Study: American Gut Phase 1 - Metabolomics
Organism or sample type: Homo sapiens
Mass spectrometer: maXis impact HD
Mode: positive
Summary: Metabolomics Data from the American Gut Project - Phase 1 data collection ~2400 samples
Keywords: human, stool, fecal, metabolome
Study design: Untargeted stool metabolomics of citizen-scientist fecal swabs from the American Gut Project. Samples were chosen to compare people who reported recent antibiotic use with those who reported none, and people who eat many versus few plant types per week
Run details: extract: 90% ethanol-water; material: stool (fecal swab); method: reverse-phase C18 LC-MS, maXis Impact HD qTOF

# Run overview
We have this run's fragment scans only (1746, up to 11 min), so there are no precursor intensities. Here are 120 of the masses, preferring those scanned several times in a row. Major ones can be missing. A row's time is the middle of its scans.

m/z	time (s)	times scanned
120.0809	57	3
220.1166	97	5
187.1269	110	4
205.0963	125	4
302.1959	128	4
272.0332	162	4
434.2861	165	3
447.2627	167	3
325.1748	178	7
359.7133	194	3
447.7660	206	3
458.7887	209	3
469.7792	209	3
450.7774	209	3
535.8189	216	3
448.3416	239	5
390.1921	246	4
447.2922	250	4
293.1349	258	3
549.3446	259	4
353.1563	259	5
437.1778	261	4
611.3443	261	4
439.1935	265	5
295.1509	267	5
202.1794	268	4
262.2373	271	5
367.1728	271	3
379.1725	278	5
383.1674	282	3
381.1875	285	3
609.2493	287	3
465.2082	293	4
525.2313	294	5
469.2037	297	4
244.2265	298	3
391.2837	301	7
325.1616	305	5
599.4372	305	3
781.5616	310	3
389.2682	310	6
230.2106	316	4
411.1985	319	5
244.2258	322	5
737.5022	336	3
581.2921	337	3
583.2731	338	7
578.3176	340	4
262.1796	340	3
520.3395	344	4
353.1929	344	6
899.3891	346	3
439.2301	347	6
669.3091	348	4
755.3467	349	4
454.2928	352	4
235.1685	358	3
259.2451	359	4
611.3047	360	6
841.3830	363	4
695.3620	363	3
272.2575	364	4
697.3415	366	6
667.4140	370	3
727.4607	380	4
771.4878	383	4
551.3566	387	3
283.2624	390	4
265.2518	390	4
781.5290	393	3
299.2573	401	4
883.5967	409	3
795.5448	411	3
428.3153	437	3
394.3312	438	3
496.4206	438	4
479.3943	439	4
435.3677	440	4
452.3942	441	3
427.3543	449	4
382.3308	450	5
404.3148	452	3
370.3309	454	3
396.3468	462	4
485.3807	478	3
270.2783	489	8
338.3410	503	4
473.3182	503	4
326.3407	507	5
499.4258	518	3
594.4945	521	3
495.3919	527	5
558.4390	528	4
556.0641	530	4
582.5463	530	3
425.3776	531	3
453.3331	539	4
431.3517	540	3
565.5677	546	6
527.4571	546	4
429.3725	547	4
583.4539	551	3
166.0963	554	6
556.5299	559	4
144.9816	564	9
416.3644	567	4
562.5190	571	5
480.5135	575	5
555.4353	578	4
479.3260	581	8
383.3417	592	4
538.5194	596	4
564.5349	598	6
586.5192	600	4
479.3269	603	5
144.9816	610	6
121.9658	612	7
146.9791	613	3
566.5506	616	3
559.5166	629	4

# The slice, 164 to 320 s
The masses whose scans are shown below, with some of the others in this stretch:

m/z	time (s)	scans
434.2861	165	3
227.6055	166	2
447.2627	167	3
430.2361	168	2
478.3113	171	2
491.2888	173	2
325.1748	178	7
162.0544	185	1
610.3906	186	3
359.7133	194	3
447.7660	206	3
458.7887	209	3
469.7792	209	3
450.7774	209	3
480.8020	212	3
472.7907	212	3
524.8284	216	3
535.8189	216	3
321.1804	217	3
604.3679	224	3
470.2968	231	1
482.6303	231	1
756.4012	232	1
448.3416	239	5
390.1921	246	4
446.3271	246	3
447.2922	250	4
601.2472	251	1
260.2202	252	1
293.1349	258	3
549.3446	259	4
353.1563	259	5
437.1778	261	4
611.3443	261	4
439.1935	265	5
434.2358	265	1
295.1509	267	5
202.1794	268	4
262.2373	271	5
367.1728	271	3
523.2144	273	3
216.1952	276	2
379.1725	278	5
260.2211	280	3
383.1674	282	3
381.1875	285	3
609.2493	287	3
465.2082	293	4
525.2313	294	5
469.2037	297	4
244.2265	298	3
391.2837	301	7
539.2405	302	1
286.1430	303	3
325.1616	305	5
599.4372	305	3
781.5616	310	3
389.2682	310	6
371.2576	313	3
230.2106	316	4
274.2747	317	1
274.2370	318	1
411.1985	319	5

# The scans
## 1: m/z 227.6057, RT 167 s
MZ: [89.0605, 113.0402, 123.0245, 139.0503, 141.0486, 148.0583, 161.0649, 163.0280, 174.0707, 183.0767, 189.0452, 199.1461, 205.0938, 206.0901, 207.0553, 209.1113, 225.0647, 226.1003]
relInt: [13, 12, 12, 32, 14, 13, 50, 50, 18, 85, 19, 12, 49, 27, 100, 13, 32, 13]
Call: Formula: undetermined. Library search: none.

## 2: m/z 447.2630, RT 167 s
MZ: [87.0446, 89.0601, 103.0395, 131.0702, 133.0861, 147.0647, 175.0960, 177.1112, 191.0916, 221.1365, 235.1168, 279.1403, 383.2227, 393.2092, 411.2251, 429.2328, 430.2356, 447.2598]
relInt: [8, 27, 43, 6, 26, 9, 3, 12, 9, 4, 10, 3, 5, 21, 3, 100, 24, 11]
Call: By mass alone: 133.0861 C6H13O3+, 131.0702 C6H11O3+, 103.0395 C4H7O3+, 89.0601 C4H9O2+, 87.0446 C4H7O2+. Formula: undetermined. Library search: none.

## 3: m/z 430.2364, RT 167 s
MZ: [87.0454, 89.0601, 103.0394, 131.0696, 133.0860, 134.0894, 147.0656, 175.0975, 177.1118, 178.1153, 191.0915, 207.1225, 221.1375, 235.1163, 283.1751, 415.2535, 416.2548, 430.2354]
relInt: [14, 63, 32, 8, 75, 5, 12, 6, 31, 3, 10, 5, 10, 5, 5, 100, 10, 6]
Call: By mass alone: 133.0860 C6H13O3+, 103.0394 C4H7O3+, 89.0601 C4H9O2+. Formula: undetermined. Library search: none.

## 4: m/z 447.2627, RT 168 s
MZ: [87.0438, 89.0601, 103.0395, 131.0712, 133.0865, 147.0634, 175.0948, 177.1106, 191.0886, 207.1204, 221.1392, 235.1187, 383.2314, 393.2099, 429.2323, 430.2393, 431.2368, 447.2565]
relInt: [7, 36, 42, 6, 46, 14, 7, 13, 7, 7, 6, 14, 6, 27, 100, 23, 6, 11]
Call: By mass alone: 133.0865 C6H13O3+, 103.0395 C4H7O3+, 89.0601 C4H9O2+, 87.0438 C4H7O2+. Formula: undetermined. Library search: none.

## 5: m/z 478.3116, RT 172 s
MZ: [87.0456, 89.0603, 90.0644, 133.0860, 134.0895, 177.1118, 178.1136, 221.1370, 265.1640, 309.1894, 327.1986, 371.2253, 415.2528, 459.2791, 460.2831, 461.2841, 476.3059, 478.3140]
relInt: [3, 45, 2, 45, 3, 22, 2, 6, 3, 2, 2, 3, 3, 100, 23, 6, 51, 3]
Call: By mass alone: 133.0860 C6H13O3+, 89.0603 C4H9O2+. Formula: undetermined. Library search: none.

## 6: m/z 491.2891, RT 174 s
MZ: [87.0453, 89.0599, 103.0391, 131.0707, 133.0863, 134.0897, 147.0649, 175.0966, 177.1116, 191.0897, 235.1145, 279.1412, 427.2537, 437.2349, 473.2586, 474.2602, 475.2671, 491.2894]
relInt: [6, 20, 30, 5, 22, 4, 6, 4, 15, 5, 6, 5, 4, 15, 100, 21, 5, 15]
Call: Tentative composition C28H44O5P+. This spectrum alone may not be enough to confirm it.

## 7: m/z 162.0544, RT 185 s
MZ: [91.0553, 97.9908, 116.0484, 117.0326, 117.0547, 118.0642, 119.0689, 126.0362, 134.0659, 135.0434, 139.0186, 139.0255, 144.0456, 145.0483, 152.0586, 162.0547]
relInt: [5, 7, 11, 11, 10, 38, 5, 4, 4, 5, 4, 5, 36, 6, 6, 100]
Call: Ion formula C9H8NO2+; adduct and structure open. A better scan would help confirm this.

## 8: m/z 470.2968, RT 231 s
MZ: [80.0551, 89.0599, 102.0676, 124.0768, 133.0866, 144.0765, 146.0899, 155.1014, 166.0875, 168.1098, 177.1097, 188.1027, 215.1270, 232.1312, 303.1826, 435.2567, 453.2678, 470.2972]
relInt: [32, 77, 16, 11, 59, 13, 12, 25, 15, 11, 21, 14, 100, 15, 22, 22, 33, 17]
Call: Likely formula C21H40O10 ([M+NH4]+, ion C21H44NO10+).
Structure candidates for C21H40O10 [M+NH4]+, most likely first: O=C(O)CCCCCCCC(=O)OCCOCCOCCOCCOCCOCCO (in silico), p=0.17; something else, p=0.83
Peak formulas, by exact mass: 470.2972 = C21H44NO10+ precursor; 453.2678 = C21H41O10+ loss of NH3; 435.2567 = C21H39O9+ loss of H2O + NH3; 232.1312 = C14H18NO2+; 215.1270 = C11H19O4+; 133.0866 = C6H13O3+; 89.0599 = C4H9O2+

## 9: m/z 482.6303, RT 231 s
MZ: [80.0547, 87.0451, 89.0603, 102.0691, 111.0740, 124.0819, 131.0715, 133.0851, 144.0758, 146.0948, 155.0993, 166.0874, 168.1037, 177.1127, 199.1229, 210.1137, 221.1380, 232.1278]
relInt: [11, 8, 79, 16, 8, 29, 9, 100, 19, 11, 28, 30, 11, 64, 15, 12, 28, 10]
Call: By mass alone: 144.0758 C5H10N3O2+, 89.0603 C4H9O2+. Formula: undetermined. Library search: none.

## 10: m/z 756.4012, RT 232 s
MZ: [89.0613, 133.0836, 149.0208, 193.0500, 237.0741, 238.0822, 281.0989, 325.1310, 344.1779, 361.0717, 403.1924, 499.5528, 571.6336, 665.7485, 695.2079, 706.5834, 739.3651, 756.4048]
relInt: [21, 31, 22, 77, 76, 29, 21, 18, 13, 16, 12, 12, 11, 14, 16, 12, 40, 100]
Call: Tentative composition C34H62NO17+. A better scan would help confirm this.

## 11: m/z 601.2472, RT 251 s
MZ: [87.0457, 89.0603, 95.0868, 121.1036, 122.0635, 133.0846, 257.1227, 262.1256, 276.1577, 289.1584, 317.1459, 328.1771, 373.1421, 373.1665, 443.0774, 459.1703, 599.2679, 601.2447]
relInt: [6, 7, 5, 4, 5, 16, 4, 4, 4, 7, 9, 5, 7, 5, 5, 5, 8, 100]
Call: By mass alone: 89.0603 C4H9O2+. Formula: undetermined. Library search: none.

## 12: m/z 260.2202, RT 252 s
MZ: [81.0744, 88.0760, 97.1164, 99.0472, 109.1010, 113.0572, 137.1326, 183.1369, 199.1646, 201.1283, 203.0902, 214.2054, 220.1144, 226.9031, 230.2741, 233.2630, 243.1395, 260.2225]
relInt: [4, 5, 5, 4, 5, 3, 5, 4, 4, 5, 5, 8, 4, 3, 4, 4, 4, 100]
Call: Tentative composition C14H30NO3+. A better scan would help confirm this.

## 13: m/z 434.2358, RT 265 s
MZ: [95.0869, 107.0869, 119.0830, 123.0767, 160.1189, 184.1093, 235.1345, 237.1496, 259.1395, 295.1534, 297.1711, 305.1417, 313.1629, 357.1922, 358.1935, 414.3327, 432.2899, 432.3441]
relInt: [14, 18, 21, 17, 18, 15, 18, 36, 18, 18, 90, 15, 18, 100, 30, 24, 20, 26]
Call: Tentative composition C20H36NO9+. A better scan would help confirm this.

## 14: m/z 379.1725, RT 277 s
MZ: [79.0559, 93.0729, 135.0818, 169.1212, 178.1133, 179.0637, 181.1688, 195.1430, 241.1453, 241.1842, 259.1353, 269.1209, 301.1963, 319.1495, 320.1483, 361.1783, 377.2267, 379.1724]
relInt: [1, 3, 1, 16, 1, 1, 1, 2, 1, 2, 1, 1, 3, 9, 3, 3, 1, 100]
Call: Tentative composition C20H27O7+. A better scan would help confirm this.

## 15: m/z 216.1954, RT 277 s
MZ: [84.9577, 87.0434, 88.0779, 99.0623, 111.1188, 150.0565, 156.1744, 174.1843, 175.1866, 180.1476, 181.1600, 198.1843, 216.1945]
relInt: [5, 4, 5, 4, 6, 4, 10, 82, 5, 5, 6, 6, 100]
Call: Likely formula C12H25NO2 ([M+H]+, ion C12H26NO2+). A better scan would help confirm this.
Structure candidates for C12H25NO2 [M+H]+, most likely first: CC(=O)NCCCCCCCCCCO (in silico), p=0.13; CCCCCCCCN(CCO)C(C)=O (in silico), p=0.04; something else, p=0.83
Peak formulas, by exact mass: 216.1945 = C12H26NO2+ precursor; 198.1843 = C12H24NO+ loss of H2O; 174.1843 = C10H24NO+ loss of C2H2O; 156.1744 = C10H22N+ loss of C2H4O2; 87.0434 = C4H7O2+

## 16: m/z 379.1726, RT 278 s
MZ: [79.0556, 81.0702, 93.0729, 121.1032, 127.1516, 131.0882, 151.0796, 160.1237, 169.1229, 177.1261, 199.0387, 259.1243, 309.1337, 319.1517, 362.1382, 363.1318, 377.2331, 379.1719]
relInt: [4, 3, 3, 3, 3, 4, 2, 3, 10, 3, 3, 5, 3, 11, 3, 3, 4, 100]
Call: Tentative composition C18H28NaO7+.

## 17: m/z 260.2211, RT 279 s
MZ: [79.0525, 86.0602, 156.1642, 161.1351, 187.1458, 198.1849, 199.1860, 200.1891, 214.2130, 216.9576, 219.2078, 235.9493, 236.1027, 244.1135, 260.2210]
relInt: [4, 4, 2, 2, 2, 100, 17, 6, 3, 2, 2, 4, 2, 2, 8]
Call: Likely formula C14H29NO3 ([M+H]+, ion C14H30NO3+). A better scan would help confirm this.
Structure candidates for C14H29NO3 [M+H]+, most likely first: N-[2-(2-hydroxyethoxy)ethyl]decanamide, CCCCCCCCCC(=O)NCCOCCO, p=0.14; N-[2-(2-hydroxyethoxy)ethyl]-N-octylacetamide, CCCCCCCCN(CCOCCO)C(C)=O, p=0.05; N-[3-(2-hydroxyethoxy)propyl]nonanamide, CCCCCCCCC(=O)NCCCOCCO, p=0.04; something else, p=0.77
Peak formulas, by exact mass: 260.2210 = C14H30NO3+ precursor; 198.1849 = C12H24NO+ loss of C2H6O2; 86.0602 = C4H8NO+

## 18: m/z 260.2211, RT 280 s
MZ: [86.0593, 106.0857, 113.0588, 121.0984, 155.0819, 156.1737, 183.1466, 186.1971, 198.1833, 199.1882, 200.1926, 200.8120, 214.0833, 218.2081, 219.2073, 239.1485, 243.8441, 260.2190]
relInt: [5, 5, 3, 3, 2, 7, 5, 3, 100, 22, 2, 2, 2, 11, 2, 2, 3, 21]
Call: Likely formula C14H29NO3 ([M+H]+, ion C14H30NO3+). A better scan would help confirm this.
Structure candidates for C14H29NO3 [M+H]+, most likely first: N-[2-(2-hydroxyethoxy)ethyl]decanamide, CCCCCCCCCC(=O)NCCOCCO, p=0.14; N-[2-(2-hydroxyethoxy)ethyl]-N-octylacetamide, CCCCCCCCN(CCOCCO)C(C)=O, p=0.05; N-[3-(2-hydroxyethoxy)propyl]nonanamide, CCCCCCCCC(=O)NCCCOCCO, p=0.04; something else, p=0.77
Peak formulas, by exact mass: 260.2190 = C14H30NO3+ precursor; 198.1833 = C12H24NO+ loss of C2H6O2; 156.1737 = C10H22N+; 106.0857 = C4H12NO2+; 86.0593 = C4H8NO+

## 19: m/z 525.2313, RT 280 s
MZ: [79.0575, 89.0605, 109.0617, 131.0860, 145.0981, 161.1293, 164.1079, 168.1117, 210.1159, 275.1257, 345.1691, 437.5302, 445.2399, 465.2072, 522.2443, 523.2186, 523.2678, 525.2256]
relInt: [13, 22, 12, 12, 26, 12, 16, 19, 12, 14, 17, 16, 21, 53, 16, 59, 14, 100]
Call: Tentative composition C24H38NaO11+. A better scan would help confirm this.

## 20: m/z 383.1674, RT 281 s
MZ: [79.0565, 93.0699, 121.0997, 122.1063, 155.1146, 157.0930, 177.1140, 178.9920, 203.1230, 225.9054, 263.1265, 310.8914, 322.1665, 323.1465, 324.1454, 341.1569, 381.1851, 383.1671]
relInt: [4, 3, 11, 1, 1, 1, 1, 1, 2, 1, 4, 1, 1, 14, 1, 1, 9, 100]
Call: Tentative composition C17H28NaO8+. A better scan would help confirm this.

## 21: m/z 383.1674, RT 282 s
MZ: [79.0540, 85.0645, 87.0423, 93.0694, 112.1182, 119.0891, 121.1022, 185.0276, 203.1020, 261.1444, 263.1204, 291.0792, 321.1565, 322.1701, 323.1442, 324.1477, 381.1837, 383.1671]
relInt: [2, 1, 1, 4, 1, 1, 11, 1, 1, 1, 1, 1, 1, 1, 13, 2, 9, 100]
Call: Tentative composition C17H28NaO8+. A better scan would help confirm this.

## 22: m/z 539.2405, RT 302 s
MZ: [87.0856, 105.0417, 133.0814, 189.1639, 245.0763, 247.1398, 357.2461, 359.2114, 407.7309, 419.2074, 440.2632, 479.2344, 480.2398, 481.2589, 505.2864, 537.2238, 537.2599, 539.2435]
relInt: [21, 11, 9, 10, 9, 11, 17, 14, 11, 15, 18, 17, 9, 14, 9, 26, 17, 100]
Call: Formula: undetermined. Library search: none.

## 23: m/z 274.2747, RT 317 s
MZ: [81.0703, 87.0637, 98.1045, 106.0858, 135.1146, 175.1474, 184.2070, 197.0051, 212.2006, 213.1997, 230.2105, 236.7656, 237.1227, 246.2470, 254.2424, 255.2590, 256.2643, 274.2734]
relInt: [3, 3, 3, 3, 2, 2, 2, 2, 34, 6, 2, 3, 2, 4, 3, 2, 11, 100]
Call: Tentative composition C16H36NO2+.
Peak formulas, by exact mass: 274.2734 = C16H36NO2+ precursor; 256.2643 = C16H34NO+ loss of H2O; 230.2105 = C13H28NO2+ loss of C3H8; 212.2006 = C13H26NO+; 106.0858 = C4H12NO2+; 81.0703 = C6H9+

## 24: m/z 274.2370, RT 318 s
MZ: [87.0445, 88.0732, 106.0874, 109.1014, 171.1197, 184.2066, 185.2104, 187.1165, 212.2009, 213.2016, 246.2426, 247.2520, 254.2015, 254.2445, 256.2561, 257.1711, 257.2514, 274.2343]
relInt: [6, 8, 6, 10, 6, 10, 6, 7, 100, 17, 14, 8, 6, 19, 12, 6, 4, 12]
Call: Neutral losses: CO to 246.2426. By mass alone: 87.0445 C4H7O2+. Tentative formulas, best first: C15H32NO3+ 0.45. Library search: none.

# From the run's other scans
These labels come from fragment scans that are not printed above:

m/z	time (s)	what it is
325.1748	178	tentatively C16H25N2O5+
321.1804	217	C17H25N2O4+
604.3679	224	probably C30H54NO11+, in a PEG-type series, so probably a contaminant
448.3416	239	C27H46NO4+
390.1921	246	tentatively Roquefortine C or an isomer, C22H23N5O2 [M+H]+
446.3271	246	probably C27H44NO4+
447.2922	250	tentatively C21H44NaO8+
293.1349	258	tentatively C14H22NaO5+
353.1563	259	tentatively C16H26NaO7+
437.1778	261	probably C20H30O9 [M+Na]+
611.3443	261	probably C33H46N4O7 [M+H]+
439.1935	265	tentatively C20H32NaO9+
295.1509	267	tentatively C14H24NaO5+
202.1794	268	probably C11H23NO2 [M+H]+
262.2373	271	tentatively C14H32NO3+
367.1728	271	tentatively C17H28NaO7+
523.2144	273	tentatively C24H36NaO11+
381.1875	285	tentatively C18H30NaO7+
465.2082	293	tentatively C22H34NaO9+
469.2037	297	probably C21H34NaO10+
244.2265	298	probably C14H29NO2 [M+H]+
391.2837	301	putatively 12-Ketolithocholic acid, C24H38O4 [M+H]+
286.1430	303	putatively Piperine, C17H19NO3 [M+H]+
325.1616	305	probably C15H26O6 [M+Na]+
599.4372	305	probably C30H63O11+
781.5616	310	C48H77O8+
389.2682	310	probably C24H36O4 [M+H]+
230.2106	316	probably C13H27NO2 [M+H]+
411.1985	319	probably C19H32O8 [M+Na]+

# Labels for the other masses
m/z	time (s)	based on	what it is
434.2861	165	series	likely an ethoxylated polymer, in a series with steps of C2H4O
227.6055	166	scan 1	no label
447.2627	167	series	likely an ethoxylated polymer, in a series with steps of C2H4O
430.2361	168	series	likely an ethoxylated polymer, in a series with steps of C2H4O
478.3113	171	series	likely an ethoxylated polymer, in a series with steps of C2H4O
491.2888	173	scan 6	tentatively C28H44O5P+, in a PEG-type series, so probably a contaminant
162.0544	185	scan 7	probably C9H8NO2+
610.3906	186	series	likely an ethoxylated polymer, in a series with steps of C2H4O
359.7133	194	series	likely an ethoxylated polymer, in a series with steps of C2H4O
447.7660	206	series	likely an ethoxylated polymer, in a series with steps of C2H4O
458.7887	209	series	likely an ethoxylated polymer, in a series with steps of C2H4O
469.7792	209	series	likely an ethoxylated polymer, in a series with steps of C2H4O
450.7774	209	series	likely an ethoxylated polymer, in a series with steps of C2H4O
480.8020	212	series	likely an ethoxylated polymer, in a series with steps of C2H4O
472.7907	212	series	likely an ethoxylated polymer, in a series with steps of C2H4O
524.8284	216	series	likely an ethoxylated polymer, in a series with steps of C2H4O
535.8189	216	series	likely an ethoxylated polymer, in a series with steps of C2H4O
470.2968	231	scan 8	probably C21H40O10 [M+NH4]+
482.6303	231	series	likely an ethoxylated polymer, in a series with steps of C2H4O
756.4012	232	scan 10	tentatively C34H62NO17+
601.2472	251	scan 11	no label
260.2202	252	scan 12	tentatively C14H30NO3+
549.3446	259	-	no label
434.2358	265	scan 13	tentatively C20H36NO9+
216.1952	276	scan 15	probably C12H25NO2 [M+H]+
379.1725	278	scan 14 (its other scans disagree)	tentatively C20H27O7+
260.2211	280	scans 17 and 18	probably C14H29NO3 [M+H]+
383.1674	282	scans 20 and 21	tentatively C17H28NaO8+
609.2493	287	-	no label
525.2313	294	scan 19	tentatively C24H38NaO11+
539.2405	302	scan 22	no label
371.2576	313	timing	probably [M+H-H2O]+ of the molecule that gives 389.2682 (C24H36O4)
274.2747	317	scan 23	tentatively C16H36NO2+
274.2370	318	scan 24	no label

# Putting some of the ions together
- At 310 s, 2 masses probably come from one molecule, C24H36O4: 389.2682 [M+H]+ and 371.2576 [M+H-H2O]+.